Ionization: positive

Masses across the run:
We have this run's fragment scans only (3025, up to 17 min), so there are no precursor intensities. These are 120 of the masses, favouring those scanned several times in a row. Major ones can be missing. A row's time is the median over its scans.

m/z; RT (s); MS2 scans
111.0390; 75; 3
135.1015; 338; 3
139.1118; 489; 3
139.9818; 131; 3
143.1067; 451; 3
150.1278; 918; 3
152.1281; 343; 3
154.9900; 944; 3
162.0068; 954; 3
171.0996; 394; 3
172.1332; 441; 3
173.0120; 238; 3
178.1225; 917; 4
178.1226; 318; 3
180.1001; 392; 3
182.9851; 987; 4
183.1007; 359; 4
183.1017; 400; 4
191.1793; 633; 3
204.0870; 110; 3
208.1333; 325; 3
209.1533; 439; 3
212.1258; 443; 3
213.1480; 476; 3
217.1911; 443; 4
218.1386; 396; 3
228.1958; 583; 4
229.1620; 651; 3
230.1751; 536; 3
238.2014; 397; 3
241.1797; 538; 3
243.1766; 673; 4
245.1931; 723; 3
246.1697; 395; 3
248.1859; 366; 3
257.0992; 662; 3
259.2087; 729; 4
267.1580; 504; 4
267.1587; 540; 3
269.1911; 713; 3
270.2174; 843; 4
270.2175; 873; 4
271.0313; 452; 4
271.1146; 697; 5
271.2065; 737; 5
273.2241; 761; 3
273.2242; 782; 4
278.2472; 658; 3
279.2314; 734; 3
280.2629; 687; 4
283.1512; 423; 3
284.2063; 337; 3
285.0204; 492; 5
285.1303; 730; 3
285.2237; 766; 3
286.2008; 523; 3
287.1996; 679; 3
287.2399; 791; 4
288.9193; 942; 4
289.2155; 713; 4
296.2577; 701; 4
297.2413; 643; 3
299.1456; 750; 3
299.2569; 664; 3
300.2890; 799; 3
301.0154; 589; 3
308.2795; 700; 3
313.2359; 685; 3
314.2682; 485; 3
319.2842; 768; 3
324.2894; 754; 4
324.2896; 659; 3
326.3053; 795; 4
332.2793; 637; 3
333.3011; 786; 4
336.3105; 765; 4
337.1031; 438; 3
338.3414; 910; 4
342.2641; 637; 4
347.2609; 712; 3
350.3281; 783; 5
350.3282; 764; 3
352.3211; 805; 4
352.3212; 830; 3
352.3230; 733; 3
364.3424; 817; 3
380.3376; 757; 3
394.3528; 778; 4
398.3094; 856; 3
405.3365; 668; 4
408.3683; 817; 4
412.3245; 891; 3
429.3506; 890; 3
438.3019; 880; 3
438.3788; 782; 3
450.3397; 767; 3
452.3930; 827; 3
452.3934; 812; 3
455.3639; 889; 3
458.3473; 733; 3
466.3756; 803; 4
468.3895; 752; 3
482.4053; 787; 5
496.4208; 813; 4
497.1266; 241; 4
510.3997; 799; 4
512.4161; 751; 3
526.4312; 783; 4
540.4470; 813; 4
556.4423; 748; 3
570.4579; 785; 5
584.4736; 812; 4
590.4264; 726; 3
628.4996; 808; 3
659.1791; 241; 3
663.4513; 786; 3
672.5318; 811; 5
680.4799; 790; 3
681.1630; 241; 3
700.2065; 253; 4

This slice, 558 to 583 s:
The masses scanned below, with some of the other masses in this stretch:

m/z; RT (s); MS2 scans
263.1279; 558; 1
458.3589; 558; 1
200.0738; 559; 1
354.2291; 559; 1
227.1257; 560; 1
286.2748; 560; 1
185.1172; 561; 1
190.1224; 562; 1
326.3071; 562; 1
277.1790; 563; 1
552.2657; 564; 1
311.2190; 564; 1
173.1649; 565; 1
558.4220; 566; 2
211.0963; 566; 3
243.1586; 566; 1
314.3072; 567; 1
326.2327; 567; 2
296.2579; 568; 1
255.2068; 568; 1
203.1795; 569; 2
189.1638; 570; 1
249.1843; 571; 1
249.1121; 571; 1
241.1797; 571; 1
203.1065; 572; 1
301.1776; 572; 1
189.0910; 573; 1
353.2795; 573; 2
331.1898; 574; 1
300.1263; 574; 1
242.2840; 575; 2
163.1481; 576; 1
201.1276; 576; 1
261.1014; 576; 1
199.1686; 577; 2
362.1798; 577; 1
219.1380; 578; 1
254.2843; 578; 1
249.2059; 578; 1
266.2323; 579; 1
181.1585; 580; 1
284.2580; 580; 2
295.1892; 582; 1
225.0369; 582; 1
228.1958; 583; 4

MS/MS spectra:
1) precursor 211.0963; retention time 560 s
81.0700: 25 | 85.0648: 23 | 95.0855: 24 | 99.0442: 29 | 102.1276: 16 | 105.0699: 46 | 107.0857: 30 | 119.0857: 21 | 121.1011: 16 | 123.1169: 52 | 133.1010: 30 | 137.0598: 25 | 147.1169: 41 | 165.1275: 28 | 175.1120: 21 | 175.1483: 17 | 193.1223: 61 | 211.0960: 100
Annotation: C11H15O4+; most likely C11H14O4 as [M+H]+. No structure assigned. Estimated probability 0.91.
Possible structures for C11H14O4 [M+H]+ (probability):
  Sinapyl alcohol, COc1cc(C=CCO)cc(OC)c1O, p=0.14
  none of these, p=0.86
Peak formulas, by exact mass:
  81.0700 C6H9+
  85.0648 C5H9O+
  95.0855 C7H11+
  99.0442 C5H7O2+
  105.0699 C8H9+
  107.0857 C8H11+
  119.0857 C9H11+ loss of C2H4O4
  121.1011 C9H13+ loss of C2H2O4
  123.1169 C9H15+ loss of C2O4
  133.1010 C10H13+ loss of CH2O4
  137.0598 C8H9O2+ loss of C3H6O2
  211.0960 C11H15O4+ precursor

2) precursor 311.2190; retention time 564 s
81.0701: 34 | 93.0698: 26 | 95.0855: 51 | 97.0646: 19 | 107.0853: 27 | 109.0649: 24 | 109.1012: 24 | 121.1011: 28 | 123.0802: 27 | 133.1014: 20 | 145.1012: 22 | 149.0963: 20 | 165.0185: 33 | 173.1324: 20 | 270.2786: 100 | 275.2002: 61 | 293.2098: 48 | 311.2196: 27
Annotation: Tentative composition C18H31O4+. Estimated probability 0.76.
Peak formulas, by exact mass:
  81.0701 C6H9+
  93.0698 C7H9+
  95.0855 C7H11+
  97.0646 C6H9O+
  107.0853 C8H11+
  109.0649 C7H9O+
  109.1012 C8H13+
  121.1011 C9H13+
  123.0802 C8H11O+
  133.1014 C10H13+
  145.1012 C11H13+
  149.0963 C10H13O+
  275.2002 C18H27O2+ loss of 2 H2O
  293.2098 C18H29O3+ loss of H2O
  311.2196 C18H31O4+ precursor

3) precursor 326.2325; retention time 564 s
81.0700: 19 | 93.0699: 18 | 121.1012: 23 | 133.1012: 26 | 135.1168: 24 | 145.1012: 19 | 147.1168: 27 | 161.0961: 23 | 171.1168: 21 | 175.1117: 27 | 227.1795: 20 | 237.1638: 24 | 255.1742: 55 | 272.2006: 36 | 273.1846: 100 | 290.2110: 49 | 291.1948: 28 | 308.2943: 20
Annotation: The ion is C18H32NO4+. Estimated probability 0.99.
Peak formulas, by exact mass:
  81.0700 C6H9+
  93.0699 C7H9+
  121.1012 C9H13+
  133.1012 C10H13+
  135.1168 C10H15+
  145.1012 C11H13+
  147.1168 C11H15+
  161.0961 C11H13O+
  171.1168 C13H15+
  175.1117 C12H15O+
  227.1795 C17H23+
  237.1638 C18H21+
  255.1742 C18H23O+
  272.2006 C18H26NO+ loss of 3 H2O
  273.1846 C18H25O2+ loss of 2 H2O + NH3
  290.2110 C18H28NO2+ loss of 2 H2O
  291.1948 C18H27O3+ loss of H2O + NH3

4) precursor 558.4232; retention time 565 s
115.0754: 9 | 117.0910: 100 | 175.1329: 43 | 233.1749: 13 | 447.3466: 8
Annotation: Tentatively PPG (9), CC(O)COC(C)COC(C)COC(C)COC(C)COC(C)COC(C)COC(C)COC(C)CO (C27H56O10, [M+NH4]+). Estimated probability 0.67.
Possible structures for C27H56O10 [M+NH4]+ (probability):
  PPG (9), CC(O)COC(C)COC(C)COC(C)COC(C)COC(C)COC(C)COC(C)COC(C)CO, p=0.67
  none of these, p=0.33
Peak formulas, by exact mass:
  115.0754 C6H11O2+
  117.0910 C6H13O2+
  175.1329 C9H19O3+
  233.1749 C12H25O4+

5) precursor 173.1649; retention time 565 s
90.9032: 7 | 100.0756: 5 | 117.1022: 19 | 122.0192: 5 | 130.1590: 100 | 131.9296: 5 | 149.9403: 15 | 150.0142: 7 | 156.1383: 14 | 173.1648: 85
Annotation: Tentatively 1,1-dibutylurea, CCCCN(CCCC)C(N)=O (C9H20N2O, [M+H]+). Estimated probability 0.53.
Possible structures for C9H20N2O [M+H]+ (probability):
  1,1-dibutylurea, CCCCN(CCCC)C(N)=O, p=0.53
  none of these, p=0.47
Peak formulas, by exact mass:
  100.0756 C5H10NO+ loss of C4H11N
  117.1022 C5H13N2O+ loss of C4H8
  130.1590 C8H20N+ loss of HNCO
  156.1383 C9H18NO+ loss of NH3
  173.1648 C9H21N2O+ precursor

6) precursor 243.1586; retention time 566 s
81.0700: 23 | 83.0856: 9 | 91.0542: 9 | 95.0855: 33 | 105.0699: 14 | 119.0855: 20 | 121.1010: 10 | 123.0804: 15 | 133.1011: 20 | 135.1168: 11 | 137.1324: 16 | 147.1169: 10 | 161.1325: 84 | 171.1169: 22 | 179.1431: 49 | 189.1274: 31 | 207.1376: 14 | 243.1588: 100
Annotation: Tentatively the lipid FA 13:2;O2 (C13H22O4, [M+H]+). Estimated probability 0.51.
Peak formulas, by exact mass:
  81.0700 C6H9+
  83.0856 C6H11+
  91.0542 C7H7+
  95.0855 C7H11+
  105.0699 C8H9+
  119.0855 C9H11+
  121.1010 C9H13+
  123.0804 C8H11O+
  133.1011 C10H13+
  135.1168 C10H15+
  137.1324 C10H17+
  147.1169 C11H15+
  161.1325 C12H17+
  171.1169 C13H15+
  179.1431 C12H19O+ loss of CH2O2 + H2O
  189.1274 C13H17O+ loss of 3 H2O
  207.1376 C13H19O2+ loss of 2 H2O
  243.1588 C13H23O4+ precursor

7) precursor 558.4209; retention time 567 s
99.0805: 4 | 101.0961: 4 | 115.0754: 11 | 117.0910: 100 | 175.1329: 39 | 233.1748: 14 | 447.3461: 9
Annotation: Tentatively PPG (9), CC(O)COC(C)COC(C)COC(C)COC(C)COC(C)COC(C)COC(C)COC(C)CO (C27H56O10, [M+NH4]+). Estimated probability 0.67. Class: Organooxygen compounds.
Possible structures for C27H56O10 [M+NH4]+ (probability):
  PPG (9), CC(O)COC(C)COC(C)COC(C)COC(C)COC(C)COC(C)COC(C)COC(C)CO, p=0.67
  none of these, p=0.33
Peak formulas, by exact mass:
  99.0805 C6H11O+
  101.0961 C6H13O+
  115.0754 C6H11O2+
  117.0910 C6H13O2+
  175.1329 C9H19O3+
  233.1748 C12H25O4+

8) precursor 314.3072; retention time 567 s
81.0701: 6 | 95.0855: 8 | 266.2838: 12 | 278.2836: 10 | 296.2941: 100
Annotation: C19H40NO2+; most likely C19H39NO2 as [M+H]+. No structure assigned. Estimated probability 0.97.
Peak formulas, by exact mass:
  81.0701 C6H9+
  95.0855 C7H11+
  266.2838 C18H36N+ loss of CH4O2
  278.2836 C19H36N+ loss of 2 H2O
  296.2941 C19H38NO+ loss of H2O

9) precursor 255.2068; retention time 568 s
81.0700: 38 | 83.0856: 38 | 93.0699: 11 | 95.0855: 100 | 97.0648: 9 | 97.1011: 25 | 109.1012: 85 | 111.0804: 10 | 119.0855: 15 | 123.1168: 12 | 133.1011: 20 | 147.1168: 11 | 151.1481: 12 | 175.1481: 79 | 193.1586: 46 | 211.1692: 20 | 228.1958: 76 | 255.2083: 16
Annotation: The ion is C14H27N2O2+. Estimated probability 0.95.
Peak formulas, by exact mass:
  81.0700 C6H9+
  83.0856 C6H11+
  93.0699 C7H9+
  95.0855 C7H11+
  97.0648 C6H9O+
  97.1011 C7H13+
  109.1012 C8H13+
  111.0804 C7H11O+
  119.0855 C9H11+
  123.1168 C9H15+
  133.1011 C10H13+
  147.1168 C11H15+
  151.1481 C11H19+
  175.1481 C13H19+
  193.1586 C13H21O+ loss of CH6N2O
  211.1692 C13H23O2+ loss of CH4N2
  228.1958 C13H26NO2+ loss of HCN
  255.2083 C14H27N2O2+ precursor

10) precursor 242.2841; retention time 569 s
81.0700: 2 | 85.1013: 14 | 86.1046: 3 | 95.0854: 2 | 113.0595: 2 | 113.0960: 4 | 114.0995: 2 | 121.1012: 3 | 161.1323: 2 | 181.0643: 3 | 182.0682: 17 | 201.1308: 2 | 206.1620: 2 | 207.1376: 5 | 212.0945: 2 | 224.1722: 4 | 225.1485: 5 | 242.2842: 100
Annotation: Tentative composition C16H36N+.

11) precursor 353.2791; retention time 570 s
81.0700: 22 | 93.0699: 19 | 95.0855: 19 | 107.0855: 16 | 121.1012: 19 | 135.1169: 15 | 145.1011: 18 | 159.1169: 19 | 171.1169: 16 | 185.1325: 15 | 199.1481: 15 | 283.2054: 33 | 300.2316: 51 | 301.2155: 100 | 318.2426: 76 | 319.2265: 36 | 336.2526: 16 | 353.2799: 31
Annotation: Precursor loses NH3 to 336.2526, H2O + NH3 to 318.2426. Ranked ion formulas (unconfirmed): C20H37N2O3+, score 0.81. The first would be C20H36N2O3 as [M+H]+. Under C20H37N2O3+: fragments: 336.2526 C20H34NO3+, 318.2426 C20H32NO2+, 300.2316 C20H30NO+, 185.1325 C14H17+, 171.1169 C13H15+, 159.1169 C12H15+, 145.1011 C11H13+, 135.1169 C10H15+, 121.1012 C9H13+, 107.0855 C8H11+, 95.0855 C7H11+, 93.0699 C7H9+, 81.0700 C6H9+. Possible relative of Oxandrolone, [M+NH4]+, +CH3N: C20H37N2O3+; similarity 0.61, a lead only.

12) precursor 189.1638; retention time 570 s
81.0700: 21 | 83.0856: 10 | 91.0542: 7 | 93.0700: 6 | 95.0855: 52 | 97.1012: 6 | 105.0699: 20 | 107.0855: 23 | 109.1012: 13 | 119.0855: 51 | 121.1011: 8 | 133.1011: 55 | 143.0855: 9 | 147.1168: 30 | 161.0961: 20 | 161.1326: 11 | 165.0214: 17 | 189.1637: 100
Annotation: The ion is C14H21+. Estimated probability 1.00.
Peak formulas, by exact mass:
  81.0700 C6H9+
  83.0856 C6H11+
  91.0542 C7H7+ loss of C7H14
  93.0700 C7H9+ loss of C7H12
  95.0855 C7H11+ loss of C7H10
  97.1012 C7H13+ loss of C7H8
  105.0699 C8H9+ loss of C6H12
  107.0855 C8H11+ loss of C6H10
  109.1012 C8H13+ loss of C6H8
  119.0855 C9H11+ loss of C5H10
  121.1011 C9H13+ loss of C5H8
  133.1011 C10H13+ loss of C4H8
  147.1168 C11H15+ loss of C3H6
  161.1326 C12H17+ loss of C2H4
  189.1637 C14H21+ precursor

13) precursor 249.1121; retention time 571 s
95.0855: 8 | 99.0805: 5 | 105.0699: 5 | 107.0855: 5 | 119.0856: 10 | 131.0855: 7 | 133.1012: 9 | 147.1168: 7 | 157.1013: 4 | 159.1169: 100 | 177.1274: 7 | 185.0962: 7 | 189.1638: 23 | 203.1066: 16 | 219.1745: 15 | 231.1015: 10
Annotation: C14H17O4+; most likely C14H16O4 as [M+H]+. No structure assigned. Estimated probability 0.82.
Peak formulas, by exact mass:
  95.0855 C7H11+
  99.0805 C6H11O+
  105.0699 C8H9+
  107.0855 C8H11+
  119.0856 C9H11+
  131.0855 C10H11+
  133.1012 C10H13+
  147.1168 C11H15+
  157.1013 C12H13+ loss of C2H4O4
  159.1169 C12H15+ loss of C2H2O4
  177.1274 C12H17O+ loss of C2O3
  185.0962 C13H13O+ loss of CH2O2 + H2O
  203.1066 C13H15O2+ loss of CH2O2
  231.1015 C14H15O3+ loss of H2O

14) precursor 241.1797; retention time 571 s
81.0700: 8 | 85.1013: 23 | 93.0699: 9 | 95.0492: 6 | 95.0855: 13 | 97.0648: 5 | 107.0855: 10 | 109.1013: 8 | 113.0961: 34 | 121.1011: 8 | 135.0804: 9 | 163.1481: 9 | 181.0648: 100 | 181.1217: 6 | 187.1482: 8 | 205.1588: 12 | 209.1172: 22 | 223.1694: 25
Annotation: The ion is C14H25O3+. Much of the strong signal is not assigned to this ion.

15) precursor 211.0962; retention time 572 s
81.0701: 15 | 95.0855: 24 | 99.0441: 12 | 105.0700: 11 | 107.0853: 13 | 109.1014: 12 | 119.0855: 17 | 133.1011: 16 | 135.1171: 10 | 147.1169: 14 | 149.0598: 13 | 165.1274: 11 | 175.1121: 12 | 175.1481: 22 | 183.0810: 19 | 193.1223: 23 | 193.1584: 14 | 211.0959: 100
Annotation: The ion is C11H15O4+. Estimated probability 0.95.
Peak formulas, by exact mass:
  81.0701 C6H9+
  95.0855 C7H11+
  99.0441 C5H7O2+
  105.0700 C8H9+
  107.0853 C8H11+
  109.1014 C8H13+
  119.0855 C9H11+ loss of C2H4O4
  133.1011 C10H13+ loss of CH2O4
  149.0598 C9H9O2+ loss of C2H6O2
  211.0959 C11H15O4+ precursor

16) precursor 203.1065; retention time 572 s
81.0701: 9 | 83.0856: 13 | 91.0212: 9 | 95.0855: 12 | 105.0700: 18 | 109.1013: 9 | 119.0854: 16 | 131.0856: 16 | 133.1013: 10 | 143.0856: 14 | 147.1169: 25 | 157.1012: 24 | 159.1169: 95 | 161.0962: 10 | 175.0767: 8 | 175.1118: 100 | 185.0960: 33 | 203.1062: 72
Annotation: The ion is C13H15O2+. Estimated probability 0.98.
Peak formulas, by exact mass:
  81.0701 C6H9+
  83.0856 C6H11+
  95.0855 C7H11+
  105.0700 C8H9+ loss of C5H6O2
  119.0854 C9H11+ loss of C4H4O2
  131.0856 C10H11+ loss of C3H4O2
  133.1013 C10H13+ loss of C3H2O2
  143.0856 C11H11+ loss of C2H4O2
  147.1169 C11H15+ loss of C2O2
  157.1012 C12H13+ loss of CH2O2
  159.1169 C12H15+ loss of CO2
  161.0962 C11H13O+ loss of C2H2O
  175.1118 C12H15O+ loss of CO
  185.0960 C13H13O+ loss of H2O
  203.1062 C13H15O2+ precursor

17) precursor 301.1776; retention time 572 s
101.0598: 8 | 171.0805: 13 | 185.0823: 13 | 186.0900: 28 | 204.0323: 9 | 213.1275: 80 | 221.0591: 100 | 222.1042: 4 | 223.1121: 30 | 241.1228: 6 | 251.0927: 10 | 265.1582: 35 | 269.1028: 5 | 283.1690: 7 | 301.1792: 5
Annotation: Tentative composition C19H25O3+. Estimated probability 0.63.
Peak formulas, by exact mass:
  101.0598 C5H9O2+
  171.0805 C12H11O+
  213.1275 C15H17O+ loss of C4H8O2
  223.1121 C16H15O+
  241.1228 C16H17O2+ loss of C3H8O
  265.1582 C19H21O+ loss of 2 H2O
  283.1690 C19H23O2+ loss of H2O
  301.1792 C19H25O3+ precursor

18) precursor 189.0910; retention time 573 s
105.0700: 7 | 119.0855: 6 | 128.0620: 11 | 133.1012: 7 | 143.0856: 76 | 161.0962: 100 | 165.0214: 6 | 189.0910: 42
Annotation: The ion is C12H13O2+. Estimated probability 1.00.
Peak formulas, by exact mass:
  105.0700 C8H9+ loss of C4H4O2
  119.0855 C9H11+ loss of C3H2O2
  128.0620 C10H8+•
  133.1012 C10H13+ loss of C2O2
  143.0856 C11H11+ loss of CH2O2
  161.0962 C11H13O+ loss of CO
  189.0910 C12H13O2+ precursor

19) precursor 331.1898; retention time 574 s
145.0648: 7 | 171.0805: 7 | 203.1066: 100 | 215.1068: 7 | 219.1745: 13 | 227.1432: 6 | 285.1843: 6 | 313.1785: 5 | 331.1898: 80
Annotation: Tentatively 15-Hydroxy-7-oxodehydroabietic acid, CC(C)(O)c1ccc2c(c1)C(=O)CC1C(C)(C(=O)O)CCCC21C or a related isomer (C20H26O4, [M+H]+). Estimated probability 0.56.
Possible structures for C20H26O4 [M+H]+ (probability):
  15-Hydroxy-7-oxodehydroabietic acid, CC(C)(O)c1ccc2c(c1)C(=O)CC1C(C)(C(=O)O)CCCC21C, p=0.40
  none of these, p=0.60
Peak formulas, by exact mass:
  145.0648 C10H9O+
  171.0805 C12H11O+
  203.1066 C13H15O2+
  215.1068 C14H15O2+
  219.1745 C15H23O+
  227.1432 C16H19O+
  285.1843 C19H25O2+ loss of CH2O2
  313.1785 C20H25O3+ loss of H2O
  331.1898 C20H27O4+ precursor

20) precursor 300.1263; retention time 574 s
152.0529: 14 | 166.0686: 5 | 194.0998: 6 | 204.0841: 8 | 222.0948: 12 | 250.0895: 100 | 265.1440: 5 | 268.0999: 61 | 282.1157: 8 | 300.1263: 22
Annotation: C14H22NO4S+; most likely C14H21NO4S as [M+H]+. No structure assigned. Estimated probability 0.83.
Possible structures for C14H21NO4S [M+H]+ (probability):
  COC(CC(O)C(C)C(=O)O)C(C)=Cc1csc(C)n1, p=0.09
  COC1(c2nc(CC(C)C)c(C(=O)O)s2)CCOCC1, p=0.03
  none of these, p=0.88
Peak formulas, by exact mass:
  152.0529 C8H10NS+
  166.0686 C9H12NS+
  194.0998 C11H16NS+
  204.0841 C12H14NS+
  222.0948 C12H16NOS+ loss of C2H6O3
  250.0895 C13H16NO2S+
  268.0999 C13H18NO3S+ loss of CH4O
  282.1157 C14H20NO3S+ loss of H2O
  300.1263 C14H22NO4S+ precursor

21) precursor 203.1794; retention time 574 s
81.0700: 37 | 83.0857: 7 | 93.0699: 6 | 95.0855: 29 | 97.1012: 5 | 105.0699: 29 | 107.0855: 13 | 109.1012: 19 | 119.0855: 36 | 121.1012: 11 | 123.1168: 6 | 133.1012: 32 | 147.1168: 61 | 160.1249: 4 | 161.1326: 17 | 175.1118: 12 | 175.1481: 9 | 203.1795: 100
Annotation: The ion is C15H23+. Estimated probability 1.00.
Peak formulas, by exact mass:
  81.0700 C6H9+
  83.0857 C6H11+
  93.0699 C7H9+
  95.0855 C7H11+
  97.1012 C7H13+
  105.0699 C8H9+ loss of C7H14
  107.0855 C8H11+ loss of C7H12
  109.1012 C8H13+ loss of C7H10
  119.0855 C9H11+ loss of C6H12
  121.1012 C9H13+ loss of C6H10
  123.1168 C9H15+ loss of C6H8
  133.1012 C10H13+ loss of C5H10
  147.1168 C11H15+ loss of C4H8
  161.1326 C12H17+ loss of C3H6
  175.1481 C13H19+ loss of C2H4
  203.1795 C15H23+ precursor

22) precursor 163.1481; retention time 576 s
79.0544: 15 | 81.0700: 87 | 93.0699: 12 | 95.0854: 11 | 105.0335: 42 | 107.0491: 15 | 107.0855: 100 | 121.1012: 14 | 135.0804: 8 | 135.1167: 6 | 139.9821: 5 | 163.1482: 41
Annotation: The ion is C12H19+. Possibly formed in the source. Estimated probability 1.00.
Peak formulas, by exact mass:
  79.0544 C6H7+ loss of C6H12
  81.0700 C6H9+ loss of C6H10
  93.0699 C7H9+ loss of C5H10
  95.0854 C7H11+ loss of C5H8
  107.0855 C8H11+ loss of C4H8
  121.1012 C9H13+ loss of C3H6
  135.1167 C10H15+ loss of C2H4
  163.1482 C12H19+ precursor

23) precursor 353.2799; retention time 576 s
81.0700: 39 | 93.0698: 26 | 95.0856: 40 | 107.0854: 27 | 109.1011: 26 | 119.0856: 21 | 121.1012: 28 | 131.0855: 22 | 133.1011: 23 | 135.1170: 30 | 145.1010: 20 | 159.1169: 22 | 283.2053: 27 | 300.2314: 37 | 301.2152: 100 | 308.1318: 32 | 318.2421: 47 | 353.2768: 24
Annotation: Precursor loses H2O + NH3 to 318.2421. Ranked ion formulas (unconfirmed): C20H37N2O3+, score 0.76. The first would be C20H36N2O3 as [M+H]+. Under C20H37N2O3+: peaks explained: 318.2421 C20H32NO2+, 300.2314 C20H30NO+, 159.1169 C12H15+, 145.1010 C11H13+, 135.1170 C10H15+, 133.1011 C10H13+, 131.0855 C10H11+, 121.1012 C9H13+, 119.0856 C9H11+, 109.1011 C8H13+, 107.0854 C8H11+, 95.0856 C7H11+, 93.0698 C7H9+, 81.0700 C6H9+. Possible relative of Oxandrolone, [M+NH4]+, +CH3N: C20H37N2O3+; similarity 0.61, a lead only.

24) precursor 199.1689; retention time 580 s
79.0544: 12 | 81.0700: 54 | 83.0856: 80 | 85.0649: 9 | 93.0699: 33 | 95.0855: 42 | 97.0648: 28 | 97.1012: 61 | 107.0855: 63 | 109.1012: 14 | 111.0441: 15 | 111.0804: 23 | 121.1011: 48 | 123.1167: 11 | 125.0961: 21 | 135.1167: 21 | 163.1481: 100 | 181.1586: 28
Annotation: Tentatively 5-Dodecanolide, CCCCCCCC1CCCC(=O)O1 (C12H22O2, [M+H]+). Estimated probability 0.69.
Possible structures for C12H22O2 [M+H]+ (probability):
  5-Dodecanolide, CCCCCCCC1CCCC(=O)O1, p=0.69
  gamma-Dodecalactone, CCCCCCCCC1CCC(=O)O1, p=0.05
  7-Hexyloxepan-2-one, CCCCCCC1CCCCC(=O)O1, p=0.05
  none of these, p=0.21
Peak formulas, by exact mass:
  79.0544 C6H7+
  81.0700 C6H9+
  83.0856 C6H11+
  85.0649 C5H9O+
  93.0699 C7H9+
  95.0855 C7H11+
  97.0648 C6H9O+
  97.1012 C7H13+
  107.0855 C8H11+
  109.1012 C8H13+ loss of C4H10O2
  111.0804 C7H11O+ loss of C5H12O
  121.1011 C9H13+
  123.1167 C9H15+ loss of C3H8O2
  125.0961 C8H13O+ loss of C4H10O
  135.1167 C10H15+
  163.1481 C12H19+ loss of 2 H2O
  181.1586 C12H21O+ loss of H2O

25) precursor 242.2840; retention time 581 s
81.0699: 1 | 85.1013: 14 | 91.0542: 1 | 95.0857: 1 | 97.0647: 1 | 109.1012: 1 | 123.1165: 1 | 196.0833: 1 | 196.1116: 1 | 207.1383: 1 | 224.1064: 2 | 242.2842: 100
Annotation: The ion is C16H36N+. Estimated probability 1.00.
Peak formulas, by exact mass:
  85.1013 C6H13+
  242.2842 C16H36N+ precursor

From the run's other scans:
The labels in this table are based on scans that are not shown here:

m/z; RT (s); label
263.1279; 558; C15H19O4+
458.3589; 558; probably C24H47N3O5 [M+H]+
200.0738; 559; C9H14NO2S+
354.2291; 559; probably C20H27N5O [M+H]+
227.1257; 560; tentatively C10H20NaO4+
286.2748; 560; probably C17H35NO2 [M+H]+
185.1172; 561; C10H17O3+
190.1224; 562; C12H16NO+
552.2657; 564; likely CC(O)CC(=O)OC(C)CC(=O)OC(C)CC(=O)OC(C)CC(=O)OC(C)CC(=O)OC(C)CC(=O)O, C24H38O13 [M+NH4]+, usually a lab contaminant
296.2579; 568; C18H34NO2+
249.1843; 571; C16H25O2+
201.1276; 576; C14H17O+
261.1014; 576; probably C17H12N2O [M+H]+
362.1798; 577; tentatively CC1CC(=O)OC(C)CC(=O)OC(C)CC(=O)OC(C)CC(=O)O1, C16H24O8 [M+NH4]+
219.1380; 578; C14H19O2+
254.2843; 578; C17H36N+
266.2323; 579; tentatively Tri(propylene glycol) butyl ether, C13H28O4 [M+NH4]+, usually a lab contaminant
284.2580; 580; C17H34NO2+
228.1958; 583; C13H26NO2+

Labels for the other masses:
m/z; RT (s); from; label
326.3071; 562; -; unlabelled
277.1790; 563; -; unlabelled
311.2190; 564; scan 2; tentatively C18H31O4+
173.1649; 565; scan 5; tentatively 1,1-dibutylurea, C9H20N2O [M+H]+
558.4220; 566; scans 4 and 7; tentatively PPG (9), C27H56O10 [M+NH4]+, usually a lab contaminant
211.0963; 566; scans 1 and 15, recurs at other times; probably C11H14O4 [M+H]+ (perhaps background, or a peak's tail)
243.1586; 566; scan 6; tentatively FA 13:2;O2, C13H22O4 [M+H]+
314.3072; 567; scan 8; probably C19H39NO2 [M+H]+
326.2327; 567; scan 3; C18H32NO4+
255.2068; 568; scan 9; C14H27N2O2+
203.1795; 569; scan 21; C15H23+
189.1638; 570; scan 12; C14H21+
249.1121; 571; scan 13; probably C14H16O4 [M+H]+
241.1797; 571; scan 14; probably C14H25O3+ (the spectrum may be mixed)
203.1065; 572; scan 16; C13H15O2+
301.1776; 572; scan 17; tentatively C19H25O3+
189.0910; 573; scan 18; C12H13O2+
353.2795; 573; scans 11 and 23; unlabelled
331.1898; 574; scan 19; tentatively 15-Hydroxy-7-oxodehydroabietic acid or an isomer, C20H26O4 [M+H]+
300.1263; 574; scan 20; probably C14H21NO4S [M+H]+
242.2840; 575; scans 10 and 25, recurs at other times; tentatively C16H36N+ (perhaps background, or a peak's tail)
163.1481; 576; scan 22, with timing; probably [M+H-2H2O]+ of the molecule that gives 199.1686 (tentatively 5-Dodecanolide)
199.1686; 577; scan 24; tentatively 5-Dodecanolide, C12H22O2 [M+H]+
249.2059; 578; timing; probably [M+H]+ of the molecule that gives 266.2323 (tentatively Tri(propylene glycol) butyl ether), usually a lab contaminant
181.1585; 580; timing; probably [M+H-H2O]+ of the molecule that gives 199.1686 (tentatively 5-Dodecanolide)
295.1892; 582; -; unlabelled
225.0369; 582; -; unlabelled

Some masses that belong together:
- At 577 s, 3 masses probably come from one molecule, tentatively 5-Dodecanolide (C12H22O2): 199.1686 [M+H]+, 181.1585 [M+H-H2O]+ and 163.1481 [M+H-2H2O]+.
- At 579 s, 2 masses probably come from one molecule, tentatively Tri(propylene glycol) butyl ether (C13H28O4), usually a lab contaminant: 266.2323 [M+NH4]+ and 249.2059 [M+H]+.